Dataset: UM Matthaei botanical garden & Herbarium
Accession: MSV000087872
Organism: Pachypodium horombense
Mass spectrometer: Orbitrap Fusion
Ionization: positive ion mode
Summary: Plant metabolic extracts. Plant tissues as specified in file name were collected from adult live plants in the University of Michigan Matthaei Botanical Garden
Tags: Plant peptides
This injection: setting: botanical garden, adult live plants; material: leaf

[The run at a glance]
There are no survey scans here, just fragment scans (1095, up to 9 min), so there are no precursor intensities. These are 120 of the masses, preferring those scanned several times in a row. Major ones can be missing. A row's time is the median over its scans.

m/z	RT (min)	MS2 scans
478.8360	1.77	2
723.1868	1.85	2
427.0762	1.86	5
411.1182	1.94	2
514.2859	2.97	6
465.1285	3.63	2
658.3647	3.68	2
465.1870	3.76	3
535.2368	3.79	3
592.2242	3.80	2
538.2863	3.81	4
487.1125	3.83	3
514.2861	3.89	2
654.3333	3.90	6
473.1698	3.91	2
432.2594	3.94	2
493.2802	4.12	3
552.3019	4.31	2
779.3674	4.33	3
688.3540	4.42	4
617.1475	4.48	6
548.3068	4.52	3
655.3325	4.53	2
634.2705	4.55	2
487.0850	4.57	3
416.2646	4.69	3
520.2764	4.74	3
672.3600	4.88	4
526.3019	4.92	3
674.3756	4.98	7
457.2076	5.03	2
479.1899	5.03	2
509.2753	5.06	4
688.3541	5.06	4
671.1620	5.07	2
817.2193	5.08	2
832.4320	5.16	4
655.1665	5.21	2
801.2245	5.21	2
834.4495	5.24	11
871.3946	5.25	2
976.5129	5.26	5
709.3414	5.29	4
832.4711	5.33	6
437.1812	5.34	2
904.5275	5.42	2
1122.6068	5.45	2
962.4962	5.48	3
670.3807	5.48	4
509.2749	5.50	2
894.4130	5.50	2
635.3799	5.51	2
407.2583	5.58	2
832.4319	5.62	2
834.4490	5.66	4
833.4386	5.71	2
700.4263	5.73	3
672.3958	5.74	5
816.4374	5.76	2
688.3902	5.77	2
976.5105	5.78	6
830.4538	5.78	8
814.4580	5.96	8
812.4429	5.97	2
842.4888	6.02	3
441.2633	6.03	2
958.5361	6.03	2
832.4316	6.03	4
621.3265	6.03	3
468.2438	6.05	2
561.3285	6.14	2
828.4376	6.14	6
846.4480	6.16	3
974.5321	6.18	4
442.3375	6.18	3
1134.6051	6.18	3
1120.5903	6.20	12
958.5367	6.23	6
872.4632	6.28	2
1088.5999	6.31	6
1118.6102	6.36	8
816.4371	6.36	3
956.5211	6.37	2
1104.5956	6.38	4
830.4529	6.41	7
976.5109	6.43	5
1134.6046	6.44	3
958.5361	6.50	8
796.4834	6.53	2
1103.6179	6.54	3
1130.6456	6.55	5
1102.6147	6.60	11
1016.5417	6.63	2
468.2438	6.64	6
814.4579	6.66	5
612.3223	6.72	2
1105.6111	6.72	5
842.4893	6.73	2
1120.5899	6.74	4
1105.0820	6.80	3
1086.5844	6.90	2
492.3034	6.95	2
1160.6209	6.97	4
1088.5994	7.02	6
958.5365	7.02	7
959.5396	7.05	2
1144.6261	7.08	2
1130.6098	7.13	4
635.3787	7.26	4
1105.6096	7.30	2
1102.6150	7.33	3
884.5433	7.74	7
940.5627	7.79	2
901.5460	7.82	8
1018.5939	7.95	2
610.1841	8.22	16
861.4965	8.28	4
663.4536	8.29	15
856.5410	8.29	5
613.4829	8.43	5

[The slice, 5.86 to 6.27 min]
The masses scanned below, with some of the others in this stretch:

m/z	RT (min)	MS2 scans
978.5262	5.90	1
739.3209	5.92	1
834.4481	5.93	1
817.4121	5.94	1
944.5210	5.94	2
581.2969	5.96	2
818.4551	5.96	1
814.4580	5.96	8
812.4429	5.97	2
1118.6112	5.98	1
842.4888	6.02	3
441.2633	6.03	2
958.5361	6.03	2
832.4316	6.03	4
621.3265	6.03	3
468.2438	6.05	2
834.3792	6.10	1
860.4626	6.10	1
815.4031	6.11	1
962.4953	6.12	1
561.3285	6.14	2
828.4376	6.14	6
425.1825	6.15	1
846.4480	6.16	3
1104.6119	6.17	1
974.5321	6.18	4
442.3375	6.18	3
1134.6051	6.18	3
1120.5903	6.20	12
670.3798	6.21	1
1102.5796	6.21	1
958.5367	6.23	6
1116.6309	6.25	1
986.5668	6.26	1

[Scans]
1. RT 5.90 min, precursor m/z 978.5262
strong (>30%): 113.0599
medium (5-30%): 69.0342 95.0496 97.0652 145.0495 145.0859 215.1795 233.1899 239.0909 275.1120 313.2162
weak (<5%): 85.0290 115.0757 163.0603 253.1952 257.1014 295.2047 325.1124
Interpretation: C47H80NO20+; most likely C47H76O20 as [M+NH4]+. No structure assigned. Class: Steroids and steroid derivatives.
Fragment ions:
69.0342 = C4H5O+
85.0290 = C4H5O2+
95.0496 = C6H7O+
97.0652 = C6H9O+
113.0599 = C6H9O2+
145.0495 = C6H9O4+
145.0859 = C7H13O3+
215.1795 = C16H23+
233.1899 = C16H25O+
239.0909 = C12H15O5+
257.1014 = C12H17O6+
275.1120 = C12H19O7+
313.2162 = C21H29O2+
325.1124 = C12H21O10+

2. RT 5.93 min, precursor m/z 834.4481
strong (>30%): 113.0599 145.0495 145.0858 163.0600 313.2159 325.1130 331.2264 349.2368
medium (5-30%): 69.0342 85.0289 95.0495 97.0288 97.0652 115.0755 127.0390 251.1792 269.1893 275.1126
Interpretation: C40H68NO17+; most likely C40H64O17 as [M+NH4]+. No structure assigned. Class: Steroids and steroid derivatives.
Fragment ions:
69.0342 = C4H5O+
85.0289 = C4H5O2+
95.0495 = C6H7O+
97.0288 = C5H5O2+
97.0652 = C6H9O+
113.0599 = C6H9O2+
115.0755 = C6H11O2+
127.0390 = C6H7O3+
145.0495 = C6H9O4+
145.0858 = C7H13O3+
163.0600 = C6H11O5+
251.1792 = C19H23+
269.1893 = C19H25O+
275.1126 = C12H19O7+
313.2159 = C21H29O2+
325.1130 = C12H21O10+
331.2264 = C21H31O3+
349.2368 = C21H33O4+
Candidates for C40H64O17 [M+NH4]+, with the chance of each:
COC1CC(OC2CCC3(C)C(=CCC4C3CCC3(C)C(C(=O)CO)CCC43O)C2)OC(C)C1OC1OC(COC2OC(CO)C(O)C(O)C2O)C(O)C(O)C1O (in silico), p=0.09
COC1CC(OC2CCC3(C)C(=CCC4C3CCC3(C)C(O)(C(C)=O)CCC43O)C2)OC(C)C1OC1OC(COC2OC(CO)C(O)C(O)C2O)C(O)C(O)C1O (in silico), p=0.03
something else, p=0.88

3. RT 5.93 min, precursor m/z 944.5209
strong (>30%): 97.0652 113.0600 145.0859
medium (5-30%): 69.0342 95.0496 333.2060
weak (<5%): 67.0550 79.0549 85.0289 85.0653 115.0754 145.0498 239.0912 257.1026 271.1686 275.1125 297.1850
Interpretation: C47H78NO18+; most likely C47H74O18 as [M+NH4]+. No structure assigned.
Fragment ions:
69.0342 = C4H5O+
95.0496 = C6H7O+
97.0652 = C6H9O+
113.0600 = C6H9O2+
145.0498 = C6H9O4+
145.0859 = C7H13O3+
239.0912 = C12H15O5+
333.2060 = C20H29O4+
Candidates for C47H74O18 [M+NH4]+, with the chance of each:
COC1CC(OC2C(O)CC(OC3CCC4(C)C(=CCC5C4CCC4(C)C6C7COC6(C)OC54O7)C3)OC2C)OC(C)C1OC1CC(OC)C(OC2OC(CO)C(O)C(O)C2O)C(C)O1 (in silico), p=0.06
COC1CC(OC2CCC3(C)C(=CCC4C3CCC3(C)C5C6COC5(C)OC43O6)C2)OC(C)C1OC1CC(O)C(OC2CC(OC)C(OC3OC(CO)C(O)C(O)C3O)C(C)O2)C(C)O1 (in silico), p=0.04
something else, p=0.90

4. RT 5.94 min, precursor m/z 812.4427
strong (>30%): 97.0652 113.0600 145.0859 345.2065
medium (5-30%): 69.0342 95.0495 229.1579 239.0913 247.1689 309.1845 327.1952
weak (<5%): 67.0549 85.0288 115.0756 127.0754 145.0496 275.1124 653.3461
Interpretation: C41H66NO15+; most likely C41H62O15 as [M+NH4]+. No structure assigned.
Fragment ions:
69.0342 = C4H5O+
85.0288 = C4H5O2+
95.0495 = C6H7O+
97.0652 = C6H9O+
113.0600 = C6H9O2+
145.0496 = C6H9O4+
145.0859 = C7H13O3+
229.1579 = C16H21O+
239.0913 = C12H15O5+
247.1689 = C16H23O2+
275.1124 = C12H19O7+
309.1845 = C21H25O2+
327.1952 = C21H27O3+
345.2065 = C21H29O4+

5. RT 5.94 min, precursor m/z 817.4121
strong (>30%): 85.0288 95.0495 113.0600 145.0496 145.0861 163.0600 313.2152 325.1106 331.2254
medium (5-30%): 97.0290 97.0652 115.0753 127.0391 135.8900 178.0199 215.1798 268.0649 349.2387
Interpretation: Best ion formula, uncertain: C42H66KO13+. This ion alone may not settle the call.
Fragment ions:
85.0288 = C4H5O2+
95.0495 = C6H7O+
97.0290 = C5H5O2+
97.0652 = C6H9O+
113.0600 = C6H9O2+
115.0753 = C6H11O2+
127.0391 = C6H7O3+
145.0496 = C6H9O4+
145.0861 = C7H13O3+
163.0600 = C6H11O5+
215.1798 = C16H23+
331.2254 = C21H31O3+
349.2387 = C21H33O4+

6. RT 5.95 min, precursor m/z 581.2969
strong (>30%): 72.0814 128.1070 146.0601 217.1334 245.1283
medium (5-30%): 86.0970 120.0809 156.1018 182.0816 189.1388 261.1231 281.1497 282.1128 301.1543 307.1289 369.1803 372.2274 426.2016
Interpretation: C31H41N4O7+; most likely C31H40N4O7 as [M+H]+. No structure assigned.
Fragment ions:
72.0814 = C4H10N+
86.0970 = C5H12N+
120.0809 = C8H10N+
128.1070 = C7H14NO+
146.0601 = C9H8NO+
156.1018 = C8H14NO2+
182.0816 = C9H12NO3+
189.1388 = C12H17N2+
217.1334 = C13H17N2O+
245.1283 = C14H17N2O2+
261.1231 = C14H17N2O3+
281.1497 = C14H21N2O4+
282.1128 = C17H16NO3+
301.1543 = C17H21N2O3+
307.1289 = C15H19N2O5+
369.1803 = C21H25N2O4+
372.2274 = C21H30N3O3+
426.2016 = C23H28N3O5+

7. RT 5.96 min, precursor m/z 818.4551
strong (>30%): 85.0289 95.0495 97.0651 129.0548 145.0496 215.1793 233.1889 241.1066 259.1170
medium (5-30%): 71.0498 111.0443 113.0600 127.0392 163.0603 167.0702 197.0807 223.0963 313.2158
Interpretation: C40H68NO16+; most likely C40H64O16 as [M+NH4]+. No structure assigned. Class: Steroids and steroid derivatives. A better scan would help confirm this.
Fragment ions:
71.0498 = C4H7O+
85.0289 = C4H5O2+
95.0495 = C6H7O+
97.0651 = C6H9O+
111.0443 = C6H7O2+
113.0600 = C6H9O2+
127.0392 = C6H7O3+
129.0548 = C6H9O3+
145.0496 = C6H9O4+
163.0603 = C6H11O5+
167.0702 = C9H11O3+
197.0807 = C10H13O4+
215.1793 = C16H23+
223.0963 = C12H15O4+
241.1066 = C12H17O5+
259.1170 = C12H19O6+
313.2158 = C21H29O2+

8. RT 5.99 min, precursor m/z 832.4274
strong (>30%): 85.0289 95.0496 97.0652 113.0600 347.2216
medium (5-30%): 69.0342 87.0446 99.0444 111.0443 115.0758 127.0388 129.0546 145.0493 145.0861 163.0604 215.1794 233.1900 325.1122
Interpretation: C40H66NO17+; most likely C40H62O17 as [M+NH4]+. No structure assigned.
Fragment ions:
69.0342 = C4H5O+
85.0289 = C4H5O2+
87.0446 = C4H7O2+
95.0496 = C6H7O+
97.0652 = C6H9O+
99.0444 = C5H7O2+
111.0443 = C6H7O2+
113.0600 = C6H9O2+
115.0758 = C6H11O2+
127.0388 = C6H7O3+
129.0546 = C6H9O3+
145.0493 = C6H9O4+
145.0861 = C7H13O3+
163.0604 = C6H11O5+
215.1794 = C16H23+
233.1900 = C16H25O+
325.1122 = C12H21O10+
347.2216 = C21H31O4+

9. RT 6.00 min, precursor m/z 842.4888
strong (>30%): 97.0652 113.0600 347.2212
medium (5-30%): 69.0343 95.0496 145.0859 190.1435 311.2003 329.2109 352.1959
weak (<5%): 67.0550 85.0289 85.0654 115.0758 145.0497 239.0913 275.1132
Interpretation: C43H72NO15+; most likely C43H68O15 as [M+NH4]+. No structure assigned.
Fragment ions:
69.0343 = C4H5O+
85.0289 = C4H5O2+
95.0496 = C6H7O+
97.0652 = C6H9O+
113.0600 = C6H9O2+
115.0758 = C6H11O2+
145.0859 = C7H13O3+
190.1435 = C9H20NO3+
311.2003 = C21H27O2+
329.2109 = C21H29O3+
347.2212 = C21H31O4+
352.1959 = C15H30NO8+

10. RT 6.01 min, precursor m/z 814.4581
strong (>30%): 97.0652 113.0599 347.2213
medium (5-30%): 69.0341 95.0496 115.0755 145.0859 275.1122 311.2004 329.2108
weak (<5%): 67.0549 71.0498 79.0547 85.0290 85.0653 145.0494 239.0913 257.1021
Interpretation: C41H68NO15+; most likely C41H64O15 as [M+NH4]+. No structure assigned. Class: Steroids and steroid derivatives.
Fragment ions:
69.0341 = C4H5O+
85.0290 = C4H5O2+
95.0496 = C6H7O+
97.0652 = C6H9O+
113.0599 = C6H9O2+
115.0755 = C6H11O2+
145.0494 = C6H9O4+
145.0859 = C7H13O3+
239.0913 = C12H15O5+
275.1122 = C12H19O7+
311.2004 = C21H27O2+
329.2108 = C21H29O3+
347.2213 = C21H31O4+

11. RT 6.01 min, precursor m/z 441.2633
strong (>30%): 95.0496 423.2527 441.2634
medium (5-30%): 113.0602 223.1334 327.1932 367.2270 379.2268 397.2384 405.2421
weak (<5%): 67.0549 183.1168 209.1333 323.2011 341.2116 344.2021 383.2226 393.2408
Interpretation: Composition C27H37O5+; not identified further.
Fragment ions:
67.0549 = C5H7+
95.0496 = C6H7O+
113.0602 = C6H9O2+
183.1168 = C14H15+
209.1333 = C16H17+
223.1334 = C13H19O3+
323.2011 = C22H27O2+
341.2116 = C22H29O3+
367.2270 = C24H31O3+ (loss of C3H6O2)
379.2268 = C25H31O3+ (loss of C2H6O2)
383.2226 = C24H31O4+ (loss of C3H6O)
393.2408 = C26H33O3+ (loss of CH4O2)
397.2384 = C25H33O4+ (loss of C2H4O)
405.2421 = C27H33O3+ (loss of 2 H2O)
423.2527 = C27H35O4+ (loss of H2O)
441.2634 = precursor

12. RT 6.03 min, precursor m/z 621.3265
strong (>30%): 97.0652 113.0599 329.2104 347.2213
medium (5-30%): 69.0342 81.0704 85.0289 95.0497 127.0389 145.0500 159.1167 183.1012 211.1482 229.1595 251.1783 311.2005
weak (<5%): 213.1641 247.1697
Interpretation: Composition C33H49O11+; not identified further. Class: Steroids and steroid derivatives.
Fragment ions:
69.0342 = C4H5O+
81.0704 = C6H9+
85.0289 = C4H5O2+
95.0497 = C6H7O+
97.0652 = C6H9O+
113.0599 = C6H9O2+
127.0389 = C6H7O3+
145.0500 = C6H9O4+
159.1167 = C12H15+
183.1012 = C10H15O3+
211.1482 = C16H19+
213.1641 = C16H21+
229.1595 = C16H21O+
247.1697 = C16H23O2+
311.2005 = C21H27O2+
329.2104 = C21H29O3+
347.2213 = C21H31O4+

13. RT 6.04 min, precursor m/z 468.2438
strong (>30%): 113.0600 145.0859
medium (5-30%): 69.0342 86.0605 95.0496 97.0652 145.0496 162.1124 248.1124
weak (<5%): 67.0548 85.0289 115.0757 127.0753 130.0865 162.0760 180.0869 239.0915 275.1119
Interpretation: Composition C20H38NO11+; not identified further.
Fragment ions:
69.0342 = C4H5O+
85.0289 = C4H5O2+
95.0496 = C6H7O+
97.0652 = C6H9O+
113.0600 = C6H9O2+
127.0753 = C7H11O2+
145.0496 = C6H9O4+
145.0859 = C7H13O3+
162.1124 = C7H16NO3+
180.0869 = C6H14NO5+
248.1124 = C10H18NO6+

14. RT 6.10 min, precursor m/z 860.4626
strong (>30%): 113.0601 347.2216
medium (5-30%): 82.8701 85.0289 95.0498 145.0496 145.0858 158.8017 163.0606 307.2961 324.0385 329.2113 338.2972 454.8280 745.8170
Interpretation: C42H70NO17+; most likely C42H66O17 as [M+NH4]+. No structure assigned.
Fragment ions:
85.0289 = C4H5O2+
95.0498 = C6H7O+
113.0601 = C6H9O2+
145.0496 = C6H9O4+
145.0858 = C7H13O3+
163.0606 = C6H11O5+
329.2113 = C21H29O3+
347.2216 = C21H31O4+
Candidates for C42H66O17 [M+NH4]+, with the chance of each:
Echujin, COC1CC(OC2CCC3(C)C(CCC4C3CCC3(C)C(C5=CC(=O)OC5)CCC43O)C2)OC(C)C1OC1OC(COC2OC(CO)C(O)C(O)C2O)C(O)C(O)C1O, p=0.14
COC1CC(OCC2OC(OCC3OC(OC4CCC5(C)C(CCC6C5CCC5(C)C(C7=CC(=O)OC7)CCC65O)C4)C(O)C(O)C3O)C(O)C(O)C2O)OC(C)C1O, p=0.08
CC1OC(OC2CC(C)C3(C)C(CCC4C3CCC3(C)C(C5=CC(=O)OC5)CCC43O)C2)CC(O)C1OC1OC(COC2OC(CO)C(O)C(O)C2O)C(O)C(O)C1O, p=0.06
something else, p=0.72

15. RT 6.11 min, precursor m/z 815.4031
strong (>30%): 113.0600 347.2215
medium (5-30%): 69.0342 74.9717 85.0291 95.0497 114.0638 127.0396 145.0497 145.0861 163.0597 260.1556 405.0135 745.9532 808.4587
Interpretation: C40H63O17+; most likely C40H62O17 as [M+H]+. No structure assigned. Class: Steroids and steroid derivatives.
Fragment ions:
69.0342 = C4H5O+
85.0291 = C4H5O2+
95.0497 = C6H7O+
113.0600 = C6H9O2+
127.0396 = C6H7O3+
145.0497 = C6H9O4+
145.0861 = C7H13O3+
163.0597 = C6H11O5+
347.2215 = C21H31O4+
405.0135 = C10H13O17+

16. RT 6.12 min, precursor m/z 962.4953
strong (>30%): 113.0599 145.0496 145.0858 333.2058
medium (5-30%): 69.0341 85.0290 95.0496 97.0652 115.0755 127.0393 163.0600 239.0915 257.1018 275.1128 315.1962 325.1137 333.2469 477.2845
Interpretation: C46H76NO20+; most likely C46H72O20 as [M+NH4]+. No structure assigned. Class: Organooxygen compounds.
Fragment ions:
69.0341 = C4H5O+
85.0290 = C4H5O2+
95.0496 = C6H7O+
97.0652 = C6H9O+
113.0599 = C6H9O2+
115.0755 = C6H11O2+
127.0393 = C6H7O3+
145.0496 = C6H9O4+
145.0858 = C7H13O3+
163.0600 = C6H11O5+
239.0915 = C12H15O5+
257.1018 = C12H17O6+
275.1128 = C12H19O7+
315.1962 = C20H27O3+
325.1137 = C12H21O10+
333.2058 = C20H29O4+
477.2845 = C27H41O7+

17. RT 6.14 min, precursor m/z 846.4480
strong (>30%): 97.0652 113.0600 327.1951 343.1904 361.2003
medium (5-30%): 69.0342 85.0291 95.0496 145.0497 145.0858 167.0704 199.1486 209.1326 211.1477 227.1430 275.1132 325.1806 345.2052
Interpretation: C41H68NO17+; most likely C41H64O17 as [M+NH4]+. No structure assigned.
Fragment ions:
69.0342 = C4H5O+
85.0291 = C4H5O2+
95.0496 = C6H7O+
97.0652 = C6H9O+
113.0600 = C6H9O2+
145.0497 = C6H9O4+
145.0858 = C7H13O3+
167.0704 = C9H11O3+
199.1486 = C15H19+
209.1326 = C16H17+
211.1477 = C16H19+
227.1430 = C16H19O+
275.1132 = C12H19O7+
325.1806 = C21H25O3+
327.1951 = C21H27O3+
343.1904 = C21H27O4+
345.2052 = C21H29O4+
361.2003 = C21H29O5+

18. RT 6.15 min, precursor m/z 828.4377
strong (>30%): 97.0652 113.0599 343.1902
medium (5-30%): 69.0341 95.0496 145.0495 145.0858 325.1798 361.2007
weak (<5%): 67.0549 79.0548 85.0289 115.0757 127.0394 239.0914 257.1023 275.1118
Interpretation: C41H66NO16+; most likely C41H62O16 as [M+NH4]+. No structure assigned.
Fragment ions:
69.0341 = C4H5O+
85.0289 = C4H5O2+
95.0496 = C6H7O+
97.0652 = C6H9O+
113.0599 = C6H9O2+
145.0495 = C6H9O4+
145.0858 = C7H13O3+
325.1798 = C21H25O3+
343.1902 = C21H27O4+
361.2007 = C21H29O5+

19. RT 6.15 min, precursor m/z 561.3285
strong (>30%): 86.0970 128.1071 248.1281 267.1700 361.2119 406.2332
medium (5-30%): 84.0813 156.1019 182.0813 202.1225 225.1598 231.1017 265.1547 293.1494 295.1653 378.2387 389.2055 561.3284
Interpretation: C29H45N4O7+; most likely C29H44N4O7 as [M+H]+. No structure assigned. Class: Carboxylic acids and derivatives.
Fragment ions:
84.0813 = C5H10N+
86.0970 = C5H12N+
128.1071 = C7H14NO+
156.1019 = C8H14NO2+
182.0813 = C9H12NO3+
202.1225 = C13H16NO+
225.1598 = C12H21N2O2+
231.1017 = C14H15O3+
248.1281 = C14H18NO3+
265.1547 = C14H21N2O3+
267.1700 = C14H23N2O3+
293.1494 = C15H21N2O4+
295.1653 = C15H23N2O4+
361.2119 = C20H29N2O4+
378.2387 = C20H32N3O4+
406.2332 = C21H32N3O5+
561.3284 = precursor

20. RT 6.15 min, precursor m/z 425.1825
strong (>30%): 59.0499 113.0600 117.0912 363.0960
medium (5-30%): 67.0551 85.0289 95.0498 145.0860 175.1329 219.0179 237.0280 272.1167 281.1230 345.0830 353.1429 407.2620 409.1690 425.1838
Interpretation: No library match. Formula: undetermined. Low-mass fragments fit 117.0912 C6H13O2+, 113.0600 C6H9O2+, 95.0498 C6H7O+, 85.0289 C4H5O2+, 67.0551 C5H7+, 59.0499 C3H7O+.

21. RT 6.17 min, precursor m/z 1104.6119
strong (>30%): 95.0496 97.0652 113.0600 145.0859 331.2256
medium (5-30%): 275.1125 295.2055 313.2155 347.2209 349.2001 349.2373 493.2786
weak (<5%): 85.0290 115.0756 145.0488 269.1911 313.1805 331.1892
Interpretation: C58H90NO19+; most likely C58H86O19 as [M+NH4]+. No structure assigned.
Fragment ions:
85.0290 = C4H5O2+
95.0496 = C6H7O+
97.0652 = C6H9O+
113.0600 = C6H9O2+
145.0488 = C6H9O4+
145.0859 = C7H13O3+
269.1911 = C19H25O+
275.1125 = C12H19O7+
295.2055 = C21H27O+
313.1805 = C20H25O3+
313.2155 = C21H29O2+
331.1892 = C20H27O4+
331.2256 = C21H31O3+
347.2209 = C21H31O4+
349.2001 = C20H29O5+
349.2373 = C21H33O4+
493.2786 = C27H41O8+
Candidates for C58H86O19 [M+NH4]+, with the chance of each:
Wilfoside K 1N, COC1CC(OC2C(C)OC(OC3C(C)OC(OC4C(C)OC(OC5CCC6(C)C(=CCC7(O)C6CC(OC(=O)C=Cc6ccccc6)C6(C)C(O)(C(C)=O)CCC76O)C5)CC4OC)CC3OC)CC2OC)OC(C)C1O, p=0.38
COC1CC(OC2CCC3(C)C(=CCC4(O)C3CC(OC(=O)C=Cc3ccccc3)C3(C)C(C(C)=O)CCC43O)C2)OC(C)C1OC1CC(OC)C(OC2CC(OC)C(OC3OC(C)C(O)C(OC)C3O)C(C)O2)C(C)O1, p=0.16
COC1CC(OC2C(C)OC(OC3C(C)OC(OC4C(C)OC(OC5CCC6(C)C(=CCC7(O)C6CC(OC(=O)c6ccccc6)C6(C)C(C(C)=O)CCC76O)C5)CC4OC)CC3OC)CC2OC)OC(C)C1OC(C)=O, p=0.04
something else, p=0.42

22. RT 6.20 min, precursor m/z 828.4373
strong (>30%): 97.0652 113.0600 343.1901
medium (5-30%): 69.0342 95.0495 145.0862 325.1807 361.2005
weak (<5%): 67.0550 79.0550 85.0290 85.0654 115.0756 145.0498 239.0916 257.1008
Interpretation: C41H66NO16+; most likely C41H62O16 as [M+NH4]+. No structure assigned.
Fragment ions:
67.0550 = C5H7+
69.0342 = C4H5O+
95.0495 = C6H7O+
97.0652 = C6H9O+
113.0600 = C6H9O2+
115.0756 = C6H11O2+
145.0862 = C7H13O3+
325.1807 = C21H25O3+
343.1901 = C21H27O4+
361.2005 = C21H29O5+

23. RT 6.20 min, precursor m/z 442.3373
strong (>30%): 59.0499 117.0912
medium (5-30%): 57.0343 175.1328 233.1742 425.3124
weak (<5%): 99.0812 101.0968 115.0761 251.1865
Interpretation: [M+NH4]+ of C21H44O8, probably PPG (7), CC(O)COC(C)COC(C)COC(C)COC(C)COC(C)COC(C)CO. Class: Organooxygen compounds.
Fragment ions:
57.0343 = C3H5O+
59.0499 = C3H7O+
99.0812 = C6H11O+
117.0912 = C6H13O2+
175.1328 = C9H19O3+
233.1742 = C12H25O4+
425.3124 = C21H45O8+ (loss of NH3)
Candidates for C21H44O8 [M+NH4]+, with the chance of each:
PPG (7), CC(O)COC(C)COC(C)COC(C)COC(C)COC(C)COC(C)CO, p=0.86
CC(O)COCC(C)OCC(C)OCC(C)OCC(C)OCC(C)OCC(C)O, p=0.03
something else, p=0.11

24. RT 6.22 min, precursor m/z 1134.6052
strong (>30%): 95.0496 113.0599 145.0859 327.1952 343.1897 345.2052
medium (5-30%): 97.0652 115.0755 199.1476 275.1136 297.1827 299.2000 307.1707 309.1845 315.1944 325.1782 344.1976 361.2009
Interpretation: C55H92NO23+; most likely C55H88O23 as [M+NH4]+. No structure assigned. Class: Steroids and steroid derivatives.
Fragment ions:
95.0496 = C6H7O+
97.0652 = C6H9O+
113.0599 = C6H9O2+
115.0755 = C6H11O2+
145.0859 = C7H13O3+
199.1476 = C15H19+
275.1136 = C12H19O7+
299.2000 = C20H27O2+
307.1707 = C21H23O2+
309.1845 = C21H25O2+
315.1944 = C20H27O3+
327.1952 = C21H27O3+
343.1897 = C21H27O4+
344.1976 = C21H28O4+•
345.2052 = C21H29O4+
361.2009 = C21H29O5+

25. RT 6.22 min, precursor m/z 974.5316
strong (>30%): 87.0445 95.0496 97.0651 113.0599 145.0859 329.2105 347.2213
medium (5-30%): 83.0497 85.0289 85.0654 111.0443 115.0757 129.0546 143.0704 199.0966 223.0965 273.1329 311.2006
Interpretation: C48H80NO19+; most likely C48H76O19 as [M+NH4]+. No structure assigned.
Fragment ions:
83.0497 = C5H7O+
85.0289 = C4H5O2+
85.0654 = C5H9O+
87.0445 = C4H7O2+
95.0496 = C6H7O+
97.0651 = C6H9O+
111.0443 = C6H7O2+
113.0599 = C6H9O2+
115.0757 = C6H11O2+
129.0546 = C6H9O3+
143.0704 = C7H11O3+
145.0859 = C7H13O3+
199.0966 = C10H15O4+
223.0965 = C12H15O4+
273.1329 = C13H21O6+
311.2006 = C21H27O2+
329.2105 = C21H29O3+
347.2213 = C21H31O4+

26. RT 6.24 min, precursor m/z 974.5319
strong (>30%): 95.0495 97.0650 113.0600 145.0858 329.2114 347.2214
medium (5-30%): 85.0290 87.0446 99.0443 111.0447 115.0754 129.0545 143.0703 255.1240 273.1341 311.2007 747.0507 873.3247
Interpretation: C48H80NO19+; most likely C48H76O19 as [M+NH4]+. No structure assigned.
Fragment ions:
85.0290 = C4H5O2+
87.0446 = C4H7O2+
95.0495 = C6H7O+
97.0650 = C6H9O+
99.0443 = C5H7O2+
111.0447 = C6H7O2+
113.0600 = C6H9O2+
115.0754 = C6H11O2+
129.0545 = C6H9O3+
143.0703 = C7H11O3+
145.0858 = C7H13O3+
255.1240 = C13H19O5+
273.1341 = C13H21O6+
311.2007 = C21H27O2+
329.2114 = C21H29O3+
347.2214 = C21H31O4+

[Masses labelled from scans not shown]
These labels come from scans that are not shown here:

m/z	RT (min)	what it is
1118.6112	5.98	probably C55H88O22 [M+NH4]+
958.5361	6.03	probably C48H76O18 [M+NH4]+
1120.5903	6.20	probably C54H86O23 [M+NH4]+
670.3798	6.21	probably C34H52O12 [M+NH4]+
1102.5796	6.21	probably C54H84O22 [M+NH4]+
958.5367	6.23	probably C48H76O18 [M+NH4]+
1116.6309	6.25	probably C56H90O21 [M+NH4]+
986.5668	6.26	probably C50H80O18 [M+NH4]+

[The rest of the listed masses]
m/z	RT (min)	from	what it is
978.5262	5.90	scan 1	probably C47H76O20 [M+NH4]+
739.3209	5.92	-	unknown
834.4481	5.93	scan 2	probably C40H64O17 [M+NH4]+
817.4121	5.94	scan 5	tentatively C42H66KO13+
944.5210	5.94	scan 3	probably C47H74O18 [M+NH4]+
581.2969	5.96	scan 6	probably C31H40N4O7 [M+H]+
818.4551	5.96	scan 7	probably C40H64O16 [M+NH4]+
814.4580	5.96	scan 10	probably C41H64O15 [M+NH4]+
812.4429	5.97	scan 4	probably C41H62O15 [M+NH4]+
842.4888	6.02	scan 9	probably C43H68O15 [M+NH4]+
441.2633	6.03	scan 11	C27H37O5+
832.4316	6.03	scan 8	probably C40H62O17 [M+NH4]+
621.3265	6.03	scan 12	C33H49O11+
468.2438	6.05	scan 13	C20H38NO11+
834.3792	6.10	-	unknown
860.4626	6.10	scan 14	probably C42H66O17 [M+NH4]+
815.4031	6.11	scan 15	probably C40H62O17 [M+H]+
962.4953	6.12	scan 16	probably C46H72O20 [M+NH4]+
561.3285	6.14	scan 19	probably C29H44N4O7 [M+H]+
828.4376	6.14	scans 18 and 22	probably C41H62O16 [M+NH4]+
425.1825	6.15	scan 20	unknown
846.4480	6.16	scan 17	probably C41H64O17 [M+NH4]+
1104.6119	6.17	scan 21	probably C58H86O19 [M+NH4]+
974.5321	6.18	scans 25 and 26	probably C48H76O19 [M+NH4]+
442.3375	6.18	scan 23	likely PPG (7), C21H44O8 [M+NH4]+, usually a lab contaminant
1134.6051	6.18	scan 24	probably C55H88O23 [M+NH4]+